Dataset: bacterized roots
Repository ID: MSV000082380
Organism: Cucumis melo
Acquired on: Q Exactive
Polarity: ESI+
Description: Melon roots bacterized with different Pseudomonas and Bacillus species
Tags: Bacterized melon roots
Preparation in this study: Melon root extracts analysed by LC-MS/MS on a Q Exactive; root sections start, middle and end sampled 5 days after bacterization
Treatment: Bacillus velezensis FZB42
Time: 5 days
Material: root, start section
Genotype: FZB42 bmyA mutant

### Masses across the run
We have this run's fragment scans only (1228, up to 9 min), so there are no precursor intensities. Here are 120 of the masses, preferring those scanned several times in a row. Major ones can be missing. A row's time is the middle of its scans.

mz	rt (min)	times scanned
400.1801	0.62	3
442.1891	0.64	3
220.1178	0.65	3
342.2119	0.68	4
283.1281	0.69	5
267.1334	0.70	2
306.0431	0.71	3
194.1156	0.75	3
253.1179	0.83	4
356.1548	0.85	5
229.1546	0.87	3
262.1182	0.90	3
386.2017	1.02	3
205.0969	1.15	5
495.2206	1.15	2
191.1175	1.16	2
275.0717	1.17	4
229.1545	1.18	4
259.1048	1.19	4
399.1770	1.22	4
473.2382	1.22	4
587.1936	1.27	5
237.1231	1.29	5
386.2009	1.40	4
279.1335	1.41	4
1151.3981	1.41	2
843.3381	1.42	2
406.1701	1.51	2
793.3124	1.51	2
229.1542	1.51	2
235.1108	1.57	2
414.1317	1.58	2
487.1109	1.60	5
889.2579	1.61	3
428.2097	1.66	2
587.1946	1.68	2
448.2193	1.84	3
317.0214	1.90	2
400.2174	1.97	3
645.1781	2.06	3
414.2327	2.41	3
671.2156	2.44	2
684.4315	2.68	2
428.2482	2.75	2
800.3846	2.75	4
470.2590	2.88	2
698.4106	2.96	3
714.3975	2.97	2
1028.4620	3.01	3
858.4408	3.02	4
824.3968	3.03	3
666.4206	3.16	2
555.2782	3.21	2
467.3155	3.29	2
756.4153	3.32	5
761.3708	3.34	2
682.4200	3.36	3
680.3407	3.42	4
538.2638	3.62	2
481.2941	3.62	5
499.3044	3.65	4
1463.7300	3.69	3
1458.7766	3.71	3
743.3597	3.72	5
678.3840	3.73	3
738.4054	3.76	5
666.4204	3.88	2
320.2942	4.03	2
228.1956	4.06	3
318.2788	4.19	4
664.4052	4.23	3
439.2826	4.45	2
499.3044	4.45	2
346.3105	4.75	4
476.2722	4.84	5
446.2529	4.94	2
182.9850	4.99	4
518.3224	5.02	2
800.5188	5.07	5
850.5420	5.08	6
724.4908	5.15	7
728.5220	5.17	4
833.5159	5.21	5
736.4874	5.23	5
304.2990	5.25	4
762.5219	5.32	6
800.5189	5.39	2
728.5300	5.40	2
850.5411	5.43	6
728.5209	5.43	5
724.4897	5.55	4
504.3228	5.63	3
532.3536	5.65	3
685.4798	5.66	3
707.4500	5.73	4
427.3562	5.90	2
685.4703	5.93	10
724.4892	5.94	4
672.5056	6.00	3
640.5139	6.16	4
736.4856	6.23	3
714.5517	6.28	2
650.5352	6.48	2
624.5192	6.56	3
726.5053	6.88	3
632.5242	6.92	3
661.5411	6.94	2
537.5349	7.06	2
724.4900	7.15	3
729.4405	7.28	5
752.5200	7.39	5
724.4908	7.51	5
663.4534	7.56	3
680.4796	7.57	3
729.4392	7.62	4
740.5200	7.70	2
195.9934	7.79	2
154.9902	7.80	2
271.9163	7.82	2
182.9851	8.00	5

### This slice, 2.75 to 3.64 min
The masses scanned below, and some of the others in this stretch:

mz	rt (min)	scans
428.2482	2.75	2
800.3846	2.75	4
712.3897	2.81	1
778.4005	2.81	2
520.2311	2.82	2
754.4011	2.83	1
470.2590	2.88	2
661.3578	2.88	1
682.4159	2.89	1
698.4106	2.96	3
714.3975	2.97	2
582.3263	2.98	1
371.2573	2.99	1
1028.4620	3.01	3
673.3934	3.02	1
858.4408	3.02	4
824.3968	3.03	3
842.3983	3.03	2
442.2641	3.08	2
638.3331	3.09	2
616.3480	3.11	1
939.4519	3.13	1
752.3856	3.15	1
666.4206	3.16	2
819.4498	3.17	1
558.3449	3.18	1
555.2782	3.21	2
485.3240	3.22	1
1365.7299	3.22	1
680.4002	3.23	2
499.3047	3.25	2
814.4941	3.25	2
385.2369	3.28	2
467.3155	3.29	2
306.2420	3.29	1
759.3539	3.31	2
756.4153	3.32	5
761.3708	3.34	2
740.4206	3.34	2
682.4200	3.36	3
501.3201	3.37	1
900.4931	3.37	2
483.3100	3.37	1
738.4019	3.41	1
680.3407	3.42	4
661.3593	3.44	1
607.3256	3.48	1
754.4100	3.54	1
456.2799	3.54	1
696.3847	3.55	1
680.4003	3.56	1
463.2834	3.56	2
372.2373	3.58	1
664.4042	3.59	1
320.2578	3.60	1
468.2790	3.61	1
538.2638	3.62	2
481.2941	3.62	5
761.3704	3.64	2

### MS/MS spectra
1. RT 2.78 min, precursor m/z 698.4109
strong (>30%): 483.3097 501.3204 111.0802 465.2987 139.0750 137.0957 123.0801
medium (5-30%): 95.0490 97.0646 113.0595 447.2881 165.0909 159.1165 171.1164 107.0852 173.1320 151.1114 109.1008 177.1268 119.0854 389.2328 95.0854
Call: Composition C36H60NO12+; not identified further. (p = 0.95). Likely class: Steroids and steroid derivatives.
Annotated peaks:
501.3204: C30H45O6+ (loss of C6H15NO6)
389.2328: C23H33O5+
177.1268: C12H17O+
173.1320: C13H17+
171.1164: C13H15+
165.0909: C10H13O2+
159.1165: C12H15+
151.1114: C10H15O+
139.0750: C8H11O2+
137.0957: C9H13O+
123.0801: C8H11O+
119.0854: C9H11+
113.0595: C6H9O2+
111.0802: C7H11O+
109.1008: C8H13+
107.0852: C8H11+
97.0646: C6H9O+
95.0854: C7H11+
95.0490: C6H7O+

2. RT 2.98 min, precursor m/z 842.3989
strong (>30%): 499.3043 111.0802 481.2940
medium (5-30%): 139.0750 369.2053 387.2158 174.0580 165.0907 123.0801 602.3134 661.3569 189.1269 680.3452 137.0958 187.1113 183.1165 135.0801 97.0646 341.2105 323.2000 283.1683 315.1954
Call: Ion formula probably C41H64NO15S+. (p = 0.69).
Annotated peaks:
680.3452: C35H54NO10S+ (loss of C6H10O5)
499.3043: C30H43O6+
481.2940: C30H41O5+
387.2158: C23H31O5+
369.2053: C23H29O4+
341.2105: C22H29O3+
323.2000: C22H27O2+
315.1954: C20H27O3+
283.1683: C19H23O2+
189.1269: C13H17O+
187.1113: C13H15O+
183.1165: C14H15+
174.0580: C7H12NO2S+
165.0907: C10H13O2+
139.0750: C8H11O2+
137.0958: C9H13O+
135.0801: C9H11O+
123.0801: C8H11O+
111.0802: C7H11O+
97.0646: C6H9O+

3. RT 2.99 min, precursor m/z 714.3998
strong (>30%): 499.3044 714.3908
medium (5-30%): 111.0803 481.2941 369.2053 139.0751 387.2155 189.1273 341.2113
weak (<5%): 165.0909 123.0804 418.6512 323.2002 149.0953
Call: Likely formula C36H56O13 ([M+NH4]+, ion C36H60NO13+). Some main peaks are unassigned, so the spectrum may be mixed.

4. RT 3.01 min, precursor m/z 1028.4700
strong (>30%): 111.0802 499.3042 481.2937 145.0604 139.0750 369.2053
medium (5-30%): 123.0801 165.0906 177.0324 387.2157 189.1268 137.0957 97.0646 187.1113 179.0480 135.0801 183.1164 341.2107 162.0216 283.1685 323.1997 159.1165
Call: By mass alone: 159.1165 C12H15+, 145.0604 C5H9N2O3+, 111.0802 C7H11O+, 97.0646 C6H9O+.

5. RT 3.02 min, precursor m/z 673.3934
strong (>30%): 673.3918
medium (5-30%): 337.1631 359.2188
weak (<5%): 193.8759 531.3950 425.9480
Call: Composition C36H58NaO10+; not identified further. A better scan would help confirm this. (p = 0.91).
Annotated peaks:
673.3918: precursor
359.2188: C20H32NaO4+

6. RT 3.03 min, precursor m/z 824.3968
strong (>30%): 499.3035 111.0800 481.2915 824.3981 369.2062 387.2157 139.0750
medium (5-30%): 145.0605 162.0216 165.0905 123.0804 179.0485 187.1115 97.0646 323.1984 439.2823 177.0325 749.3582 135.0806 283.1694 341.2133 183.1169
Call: Ion formula probably C40H62N3O13S+. (p = 0.52).
Annotated peaks:
824.3981: precursor
749.3582: C39H57O12S+ (loss of CH5N3O)
341.2133: C19H33O3S+
187.1115: C13H15O+
183.1169: C14H15+
165.0905: C10H13O2+
162.0216: C5H8NO3S+
145.0605: C5H9N2O3+
139.0750: C8H11O2+
135.0806: C9H11O+
123.0804: C8H11O+
111.0800: C7H11O+
97.0646: C6H9O+

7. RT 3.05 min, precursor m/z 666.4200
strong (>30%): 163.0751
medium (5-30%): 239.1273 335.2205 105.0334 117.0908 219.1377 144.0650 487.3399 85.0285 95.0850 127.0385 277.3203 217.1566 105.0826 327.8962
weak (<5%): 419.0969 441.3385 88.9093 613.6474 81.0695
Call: Likely formula C36H56O10 ([M+NH4]+, ion C36H60NO10+). A better scan would help confirm this. (p = 0.85).
Annotated peaks:
487.3399: C30H47O5+ (loss of C6H13NO5)
335.2205: C20H31O4+
239.1273: C13H19O4+
219.1377: C14H19O2+
163.0751: C10H11O2+
127.0385: C6H7O3+
117.0908: C6H13O2+
105.0334: C7H5O+
95.0850: C7H11+
85.0285: C4H5O2+
81.0695: C6H9+

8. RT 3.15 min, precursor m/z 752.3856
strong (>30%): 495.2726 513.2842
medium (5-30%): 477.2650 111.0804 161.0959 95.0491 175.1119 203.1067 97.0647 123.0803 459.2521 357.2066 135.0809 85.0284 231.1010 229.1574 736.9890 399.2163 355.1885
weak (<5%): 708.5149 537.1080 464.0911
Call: Likely formula C38H54O14 ([M+NH4]+, ion C38H58NO14+). (p = 0.97). Likely class: Steroids and steroid derivatives.
Annotated peaks:
513.2842: C30H41O7+
495.2726: C30H39O6+
399.2163: C24H31O5+
357.2066: C22H29O4+
355.1885: C22H27O4+
231.1010: C14H15O3+
229.1574: C16H21O+
203.1067: C13H15O2+
175.1119: C12H15O+
161.0959: C11H13O+
135.0809: C9H11O+
123.0803: C8H11O+
111.0804: C7H11O+
97.0647: C6H9O+
95.0491: C6H7O+
85.0284: C4H5O2+

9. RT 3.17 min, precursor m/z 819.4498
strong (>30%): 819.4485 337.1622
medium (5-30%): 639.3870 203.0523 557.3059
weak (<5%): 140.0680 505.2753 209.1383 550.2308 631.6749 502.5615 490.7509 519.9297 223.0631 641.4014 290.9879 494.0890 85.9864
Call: Likely formula C42H68O14 ([M+Na]+, ion C42H68NaO14+). (p = 0.93). Likely class: Steroids and steroid derivatives.
Chance of each structure for C42H68O14 [M+Na]+:
Gratioside, CC(C)(OC1OC(CO)C(O)C(O)C1O)C1CCC(C)(C2CCC3(C)C4CC=C5C(CCC(OC6OC(CO)C(O)C(O)C6O)C5(C)C)C4(C)C(=O)CC23C)O1, p=0.12
CC(=CCCC(C)(O)C1CCC2(C)C3CC=C4C(CCC(OC5OC(CO)C(O)C(O)C5O)C4(C)C)C3(C)C(=O)CC12C)COC1OC(CO)C(O)C(O)C1O, p=0.06
none of these, p=0.82
Annotated peaks:
819.4485: precursor
639.3870: C36H56NaO8+ (loss of C6H12O6)
557.3059: C30H46NaO8+
505.2753: C26H42NaO8+
209.1383: C9H21O5+
203.0523: C6H12NaO6+

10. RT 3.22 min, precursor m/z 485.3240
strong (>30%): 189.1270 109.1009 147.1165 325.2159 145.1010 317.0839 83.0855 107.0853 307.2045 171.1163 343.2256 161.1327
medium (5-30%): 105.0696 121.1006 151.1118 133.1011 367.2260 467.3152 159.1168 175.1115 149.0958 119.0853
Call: Likely formula C30H44O5 ([M+H]+, ion C30H45O5+). (p = 0.72). Likely class: Steroids and steroid derivatives.
Chance of each structure for C30H44O5 [M+H]+:
CC(C)=CC1CC(C)(O)C2C(CC3(C)C4CC=C5C(CC(O)C(=O)C5(C)C)C4(C)C(=O)CC23C)O1, p=0.15
CC1C(=O)CC(C(C)(C)O)OC2CC3(C)C4CC=C5C(CC(=O)CC5(C)C)C4(C)C(=O)CC3(C)C21, p=0.10
CC(C)=CC1COC2CC3(C)C4CC=C5C(CC(=O)C(O)C5(C)C)C4(C)C(=O)CC3(C)C2C1(C)O, p=0.07
none of these, p=0.68
Annotated peaks:
467.3152: C30H43O4+ (loss of H2O)
367.2260: C24H31O3+ (loss of C6H14O2)
343.2256: C22H31O3+ (loss of C8H14O2)
325.2159: C22H29O2+ (loss of C8H16O3)
307.2045: C22H27O+ (loss of C8H18O4)
189.1270: C13H17O+
175.1115: C12H15O+
171.1163: C13H15+
161.1327: C12H17+
159.1168: C12H15+
151.1118: C10H15O+
149.0958: C10H13O+
147.1165: C11H15+
145.1010: C11H13+
133.1011: C10H13+
121.1006: C9H13+
119.0853: C9H11+
109.1009: C8H13+
107.0853: C8H11+
105.0696: C8H9+
83.0855: C6H11+

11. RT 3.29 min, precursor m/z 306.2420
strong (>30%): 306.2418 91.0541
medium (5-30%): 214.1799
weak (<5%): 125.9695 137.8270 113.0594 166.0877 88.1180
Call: Likely formula C19H32NO2 ([M]+, ion C19H32NO2+). (p = 0.95). Likely class: Benzene and substituted derivatives.
Chance of each structure for C19H32NO2 [M]+:
C[N+](C)(CCCCCCCCCC(=O)O)Cc1ccccc1 (in silico), p=0.21
none of these, p=0.79
Annotated peaks:
306.2418: precursor
214.1799: C12H24NO2+ (loss of C7H8)
91.0541: C7H7+

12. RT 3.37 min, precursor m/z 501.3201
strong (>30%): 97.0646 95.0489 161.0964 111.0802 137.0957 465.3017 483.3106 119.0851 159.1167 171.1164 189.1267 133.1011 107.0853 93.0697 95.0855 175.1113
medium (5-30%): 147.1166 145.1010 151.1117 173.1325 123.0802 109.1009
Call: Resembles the [M+H-H2O]+ spectrum of 3-Epi-Isocucurbitacin D (CC(C)(O)C=CC(=O)C(C)(O)C1C(O)CC2(C)C3CC=C4C(CC(=O)C(O)C4(C)C)C3(C)C(=O)CC12C, m/z 499.3054); the precursor differs by +H2. Ion formula C30H45O6+. The scaffold is a hypothesis.
Annotated peaks:
483.3106: C30H43O5+ (loss of H2O)
189.1267: C13H17O+
175.1113: C12H15O+
173.1325: C13H17+
171.1164: C13H15+
161.0964: C11H13O+
159.1167: C12H15+
151.1117: C10H15O+
147.1166: C11H15+
145.1010: C11H13+
137.0957: C9H13O+
133.1011: C10H13+
123.0802: C8H11O+
119.0851: C9H11+
111.0802: C7H11O+
109.1009: C8H13+
107.0853: C8H11+
97.0646: C6H9O+
95.0855: C7H11+
95.0489: C6H7O+
93.0697: C7H9+

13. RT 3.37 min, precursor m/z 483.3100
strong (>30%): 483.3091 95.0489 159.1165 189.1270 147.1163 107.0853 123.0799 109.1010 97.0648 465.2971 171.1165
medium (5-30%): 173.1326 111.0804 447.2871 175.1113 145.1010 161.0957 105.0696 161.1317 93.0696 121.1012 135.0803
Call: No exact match. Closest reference: Cucurbitacin I, CC(C)(O)C=CC(=O)C(C)(O)C1C(O)CC2(C)C3CC=C4C(C=C(O)C(=O)C4(C)C)C3(C)C(=O)CC12C ([M+H-H2O]+ 497.2898), shifted by -13.9793 (+H2 -O). Ion formula C30H43O5+. The scaffold is a hypothesis.
Annotated peaks:
483.3091: precursor
465.2971: C30H41O4+ (loss of H2O)
447.2871: C30H39O3+ (loss of 2 H2O)
189.1270: C13H17O+
175.1113: C12H15O+
173.1326: C13H17+
171.1165: C13H15+
161.1317: C12H17+
161.0957: C11H13O+
159.1165: C12H15+
147.1163: C11H15+
145.1010: C11H13+
135.0803: C9H11O+
123.0799: C8H11O+
121.1012: C9H13+
111.0804: C7H11O+
109.1010: C8H13+
107.0853: C8H11+
105.0696: C8H9+
97.0648: C6H9O+
95.0489: C6H7O+
93.0696: C7H9+

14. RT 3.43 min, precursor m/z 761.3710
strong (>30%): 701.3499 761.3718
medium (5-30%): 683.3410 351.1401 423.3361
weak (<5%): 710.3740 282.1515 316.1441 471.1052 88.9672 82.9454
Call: Likely formula C38H58O14 ([M+Na]+, ion C38H58NaO14+). (p = 0.97). Likely class: Steroids and steroid derivatives.
Chance of each structure for C38H58O14 [M+Na]+:
CC(=O)OC(C)(C)C=CC(=O)C(C)(O)C1C(O)CC2(C)C3C(O)C=C4C(CC(OC5OC(CO)C(O)C(O)C5O)C(O)C4(C)C)C3(C)C(=O)CC12C (in silico), p=0.10
none of these, p=0.90
Annotated peaks:
761.3718: precursor
701.3499: C36H54NaO12+ (loss of C2H4O2)
351.1401: C16H24NaO7+

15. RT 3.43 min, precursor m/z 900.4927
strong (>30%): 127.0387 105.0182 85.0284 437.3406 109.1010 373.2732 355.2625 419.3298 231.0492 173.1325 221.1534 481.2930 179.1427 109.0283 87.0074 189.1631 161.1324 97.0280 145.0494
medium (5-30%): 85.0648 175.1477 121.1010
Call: Likely formula C45H70O17 ([M+NH4]+, ion C45H74NO17+). (p = 0.77).
Annotated peaks:
481.2930: C30H41O5+
437.3406: C30H45O2+
419.3298: C30H43O+
373.2732: C24H37O3+
355.2625: C24H35O2+
231.0492: C9H11O7+
221.1534: C14H21O2+
189.1631: C14H21+
179.1427: C12H19O+
175.1477: C13H19+
173.1325: C13H17+
161.1324: C12H17+
145.0494: C6H9O4+
127.0387: C6H7O3+
121.1010: C9H13+
109.1010: C8H13+
109.0283: C6H5O2+
105.0182: C3H5O4+
97.0280: C5H5O2+
87.0074: C3H3O3+
85.0648: C5H9O+
85.0284: C4H5O2+

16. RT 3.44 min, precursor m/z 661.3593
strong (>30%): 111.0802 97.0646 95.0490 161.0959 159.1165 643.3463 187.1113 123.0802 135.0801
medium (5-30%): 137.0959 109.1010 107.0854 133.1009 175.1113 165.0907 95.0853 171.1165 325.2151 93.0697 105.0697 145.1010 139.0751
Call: Likely formula C36H52O11 ([M+H]+, ion C36H53O11+). (p = 0.73). Likely class: Steroids and steroid derivatives.
Annotated peaks:
643.3463: C36H51O10+ (loss of H2O)
325.2151: C22H29O2+
187.1113: C13H15O+
175.1113: C12H15O+
171.1165: C13H15+
165.0907: C10H13O2+
161.0959: C11H13O+
159.1165: C12H15+
145.1010: C11H13+
139.0751: C8H11O2+
137.0959: C9H13O+
135.0801: C9H11O+
133.1009: C10H13+
123.0802: C8H11O+
111.0802: C7H11O+
109.1010: C8H13+
107.0854: C8H11+
105.0697: C8H9+
97.0646: C6H9O+
95.0853: C7H11+
95.0490: C6H7O+
93.0697: C7H9+

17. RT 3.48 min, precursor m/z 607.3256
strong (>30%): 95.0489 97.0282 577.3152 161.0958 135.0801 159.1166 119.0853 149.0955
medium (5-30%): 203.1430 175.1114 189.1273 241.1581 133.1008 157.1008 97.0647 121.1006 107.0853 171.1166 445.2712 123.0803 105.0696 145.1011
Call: Ion formula probably C36H47O8+. Another ion of the same compound would help confirm this. (p = 0.89).
Annotated peaks:
577.3152: C35H45O7+ (loss of CH2O)
445.2712: C30H37O3+ (loss of C6H10O5)
241.1581: C17H21O+
203.1430: C14H19O+
189.1273: C13H17O+
175.1114: C12H15O+
171.1166: C13H15+
161.0958: C11H13O+
159.1166: C12H15+
157.1008: C12H13+
149.0955: C10H13O+
145.1011: C11H13+
135.0801: C9H11O+
133.1008: C10H13+
123.0803: C8H11O+
121.1006: C9H13+
119.0853: C9H11+
107.0853: C8H11+
105.0696: C8H9+
97.0647: C6H9O+
97.0282: C5H5O2+
95.0489: C6H7O+

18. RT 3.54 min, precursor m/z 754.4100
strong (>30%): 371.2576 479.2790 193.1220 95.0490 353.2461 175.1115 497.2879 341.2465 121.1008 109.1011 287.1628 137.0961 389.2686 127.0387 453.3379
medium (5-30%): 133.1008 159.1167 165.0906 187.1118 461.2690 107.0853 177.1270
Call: Formula candidates: C49H56NO6+, score 0.30. By mass alone: 159.1167 C12H15+, 137.0961 C9H13O+, 133.1008 C10H13+, 127.0387 C6H7O3+, 121.1008 C9H13+, 109.1011 C8H13+, 107.0853 C8H11+, 95.0490 C6H7O+.

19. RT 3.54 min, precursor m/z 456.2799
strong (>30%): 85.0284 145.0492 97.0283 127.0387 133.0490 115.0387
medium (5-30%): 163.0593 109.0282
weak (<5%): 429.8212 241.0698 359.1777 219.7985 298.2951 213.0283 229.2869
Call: Tentatively CCCCCCCCOC1OC(COC2OC(C)C(O)C(O)C2O)C(O)C(O)C1O or a related isomer (C20H38O10, [M+NH4]+). (p = 0.52). Likely class: Fatty Acyls.
Annotated peaks:
241.0698: C11H13O6+
163.0593: C6H11O5+
145.0492: C6H9O4+
133.0490: C5H9O4+
127.0387: C6H7O3+
115.0387: C5H7O3+
109.0282: C6H5O2+
97.0283: C5H5O2+
85.0284: C4H5O2+

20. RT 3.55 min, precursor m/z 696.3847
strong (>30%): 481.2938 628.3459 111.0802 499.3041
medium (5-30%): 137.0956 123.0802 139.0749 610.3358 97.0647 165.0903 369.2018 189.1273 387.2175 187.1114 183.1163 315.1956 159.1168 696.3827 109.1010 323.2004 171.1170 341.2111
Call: Formula candidates: C36H59NO10P+, score 0.14. By mass alone: 171.1170 C13H15+, 159.1168 C12H15+, 123.0802 C8H11O+, 111.0802 C7H11O+, 109.1010 C8H13+, 97.0647 C6H9O+.

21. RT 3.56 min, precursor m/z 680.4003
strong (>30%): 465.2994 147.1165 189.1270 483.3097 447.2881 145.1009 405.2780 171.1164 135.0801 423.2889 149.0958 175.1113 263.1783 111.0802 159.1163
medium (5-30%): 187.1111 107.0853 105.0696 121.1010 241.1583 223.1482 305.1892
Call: Likely formula C36H54O11 ([M+NH4]+, ion C36H58NO11+). (p = 0.92).
Annotated peaks:
483.3097: C30H43O5+ (loss of C6H15NO6)
423.2889: C28H39O3+
305.1892: C22H25O+
263.1783: C20H23+
241.1583: C17H21O+
223.1482: C17H19+
189.1270: C13H17O+
187.1111: C13H15O+
175.1113: C12H15O+
171.1164: C13H15+
159.1163: C12H15+
149.0958: C10H13O+
147.1165: C11H15+
145.1009: C11H13+
135.0801: C9H11O+
121.1010: C9H13+
111.0802: C7H11O+
107.0853: C8H11+
105.0696: C8H9+

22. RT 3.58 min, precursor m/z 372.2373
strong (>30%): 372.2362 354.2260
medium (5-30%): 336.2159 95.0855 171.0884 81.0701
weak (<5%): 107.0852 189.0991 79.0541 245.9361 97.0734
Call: Likely formula C19H33NO6 ([M+H]+, ion C19H34NO6+). (p = 0.83).
Annotated peaks:
372.2362: precursor
354.2260: C19H32NO5+ (loss of H2O)
336.2159: C19H30NO4+ (loss of 2 H2O)
107.0852: C8H11+
95.0855: C7H11+
81.0701: C6H9+
79.0541: C6H7+

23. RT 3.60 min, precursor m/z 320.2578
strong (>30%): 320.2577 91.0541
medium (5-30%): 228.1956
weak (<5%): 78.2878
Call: Likely formula C20H34NO2 ([M]+, ion C20H34NO2+). (p = 0.94). Likely class: Benzene and substituted derivatives.
Chance of each structure for C20H34NO2 [M]+:
C[N+](C)(CCCCCCCCCCC(=O)O)Cc1ccccc1 (in silico), p=0.17
none of these, p=0.83
Annotated peaks:
320.2577: precursor
228.1956: C13H26NO2+ (loss of C7H8)
91.0541: C7H7+

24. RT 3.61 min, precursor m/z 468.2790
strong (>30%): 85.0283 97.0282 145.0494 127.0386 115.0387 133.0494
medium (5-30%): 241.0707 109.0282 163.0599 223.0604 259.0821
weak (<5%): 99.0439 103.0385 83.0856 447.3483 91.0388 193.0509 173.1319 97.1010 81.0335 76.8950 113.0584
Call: Likely formula C21H38O10 ([M+NH4]+, ion C21H42NO10+). (p = 0.98).
Annotated peaks:
241.0707: C11H13O6+
223.0604: C11H11O5+
163.0599: C6H11O5+
145.0494: C6H9O4+
133.0494: C5H9O4+
127.0386: C6H7O3+
115.0387: C5H7O3+
109.0282: C6H5O2+
103.0385: C4H7O3+
99.0439: C5H7O2+
97.0282: C5H5O2+
85.0283: C4H5O2+
83.0856: C6H11+

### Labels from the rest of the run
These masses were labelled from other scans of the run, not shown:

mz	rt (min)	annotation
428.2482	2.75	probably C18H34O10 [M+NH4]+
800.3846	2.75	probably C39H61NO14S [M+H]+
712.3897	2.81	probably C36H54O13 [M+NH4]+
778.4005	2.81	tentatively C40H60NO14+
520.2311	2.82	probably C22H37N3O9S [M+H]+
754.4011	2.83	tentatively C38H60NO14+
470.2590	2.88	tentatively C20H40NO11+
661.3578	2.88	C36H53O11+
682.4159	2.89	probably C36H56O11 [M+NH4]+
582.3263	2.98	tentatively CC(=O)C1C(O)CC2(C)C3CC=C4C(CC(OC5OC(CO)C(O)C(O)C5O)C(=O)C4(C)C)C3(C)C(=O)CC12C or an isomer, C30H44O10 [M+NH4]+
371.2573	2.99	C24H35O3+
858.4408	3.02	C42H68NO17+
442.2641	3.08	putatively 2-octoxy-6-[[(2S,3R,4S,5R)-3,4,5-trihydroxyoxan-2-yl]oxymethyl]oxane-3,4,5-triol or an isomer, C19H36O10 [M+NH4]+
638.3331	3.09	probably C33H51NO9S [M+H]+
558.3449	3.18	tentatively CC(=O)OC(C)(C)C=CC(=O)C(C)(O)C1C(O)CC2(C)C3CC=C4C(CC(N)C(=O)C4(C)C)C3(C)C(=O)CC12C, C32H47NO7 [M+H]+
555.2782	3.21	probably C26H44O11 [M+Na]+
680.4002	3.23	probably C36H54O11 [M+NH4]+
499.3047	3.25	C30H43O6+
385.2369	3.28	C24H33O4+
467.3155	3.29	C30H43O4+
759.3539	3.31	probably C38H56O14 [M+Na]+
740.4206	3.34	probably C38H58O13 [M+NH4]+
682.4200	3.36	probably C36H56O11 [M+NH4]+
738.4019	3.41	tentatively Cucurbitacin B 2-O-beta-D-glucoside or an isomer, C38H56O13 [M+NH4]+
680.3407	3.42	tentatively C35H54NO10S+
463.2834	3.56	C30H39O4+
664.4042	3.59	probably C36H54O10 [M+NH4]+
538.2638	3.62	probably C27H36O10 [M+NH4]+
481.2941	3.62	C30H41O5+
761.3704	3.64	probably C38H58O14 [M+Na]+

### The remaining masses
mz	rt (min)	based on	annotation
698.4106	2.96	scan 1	C36H60NO12+
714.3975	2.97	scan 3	probably C36H56O13 [M+NH4]+ (the spectrum may be mixed)
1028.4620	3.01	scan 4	no label
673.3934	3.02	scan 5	probably C36H58NaO10+
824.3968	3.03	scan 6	tentatively C40H62N3O13S+
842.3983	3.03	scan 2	tentatively C41H64NO15S+
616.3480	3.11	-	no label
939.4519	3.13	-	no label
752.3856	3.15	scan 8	probably C38H54O14 [M+NH4]+
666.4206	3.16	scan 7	probably C36H56O10 [M+NH4]+
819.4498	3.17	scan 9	probably C42H68O14 [M+Na]+
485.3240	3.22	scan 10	probably C30H44O5 [M+H]+
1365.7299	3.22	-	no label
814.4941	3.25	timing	probably [M+NH4]+ of the molecule that gives 819.4498 (C42H68O14)
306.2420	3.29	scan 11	probably C19H32NO2 [M]+
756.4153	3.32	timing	probably [M+NH4]+ of the molecule that gives 761.3708 (C38H58O14)
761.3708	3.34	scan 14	probably C38H58O14 [M+Na]+
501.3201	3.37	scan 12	C30H45O6+
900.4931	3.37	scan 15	probably C45H70O17 [M+NH4]+
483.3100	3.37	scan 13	C30H43O5+
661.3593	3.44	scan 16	probably C36H52O11 [M+H]+
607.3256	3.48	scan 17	tentatively C36H47O8+
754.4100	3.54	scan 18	no label
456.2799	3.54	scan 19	tentatively CCCCCCCCOC1OC(COC2OC(C)C(O)C(O)C2O)C(O)C(O)C1O or an isomer, C20H38O10 [M+NH4]+
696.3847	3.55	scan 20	no label
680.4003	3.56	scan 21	probably C36H54O11 [M+NH4]+
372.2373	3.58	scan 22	probably C19H33NO6 [M+H]+
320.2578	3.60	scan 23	probably C20H34NO2 [M]+
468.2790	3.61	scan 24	probably C21H38O10 [M+NH4]+

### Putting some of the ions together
- At 3.17 min, 2 masses probably come from one molecule, C42H68O14: 819.4498 [M+Na]+ and 814.4941 [M+NH4]+.
- At 3.34 min, 2 masses probably come from one molecule, C38H58O14: 761.3708 [M+Na]+ and 756.4153 [M+NH4]+.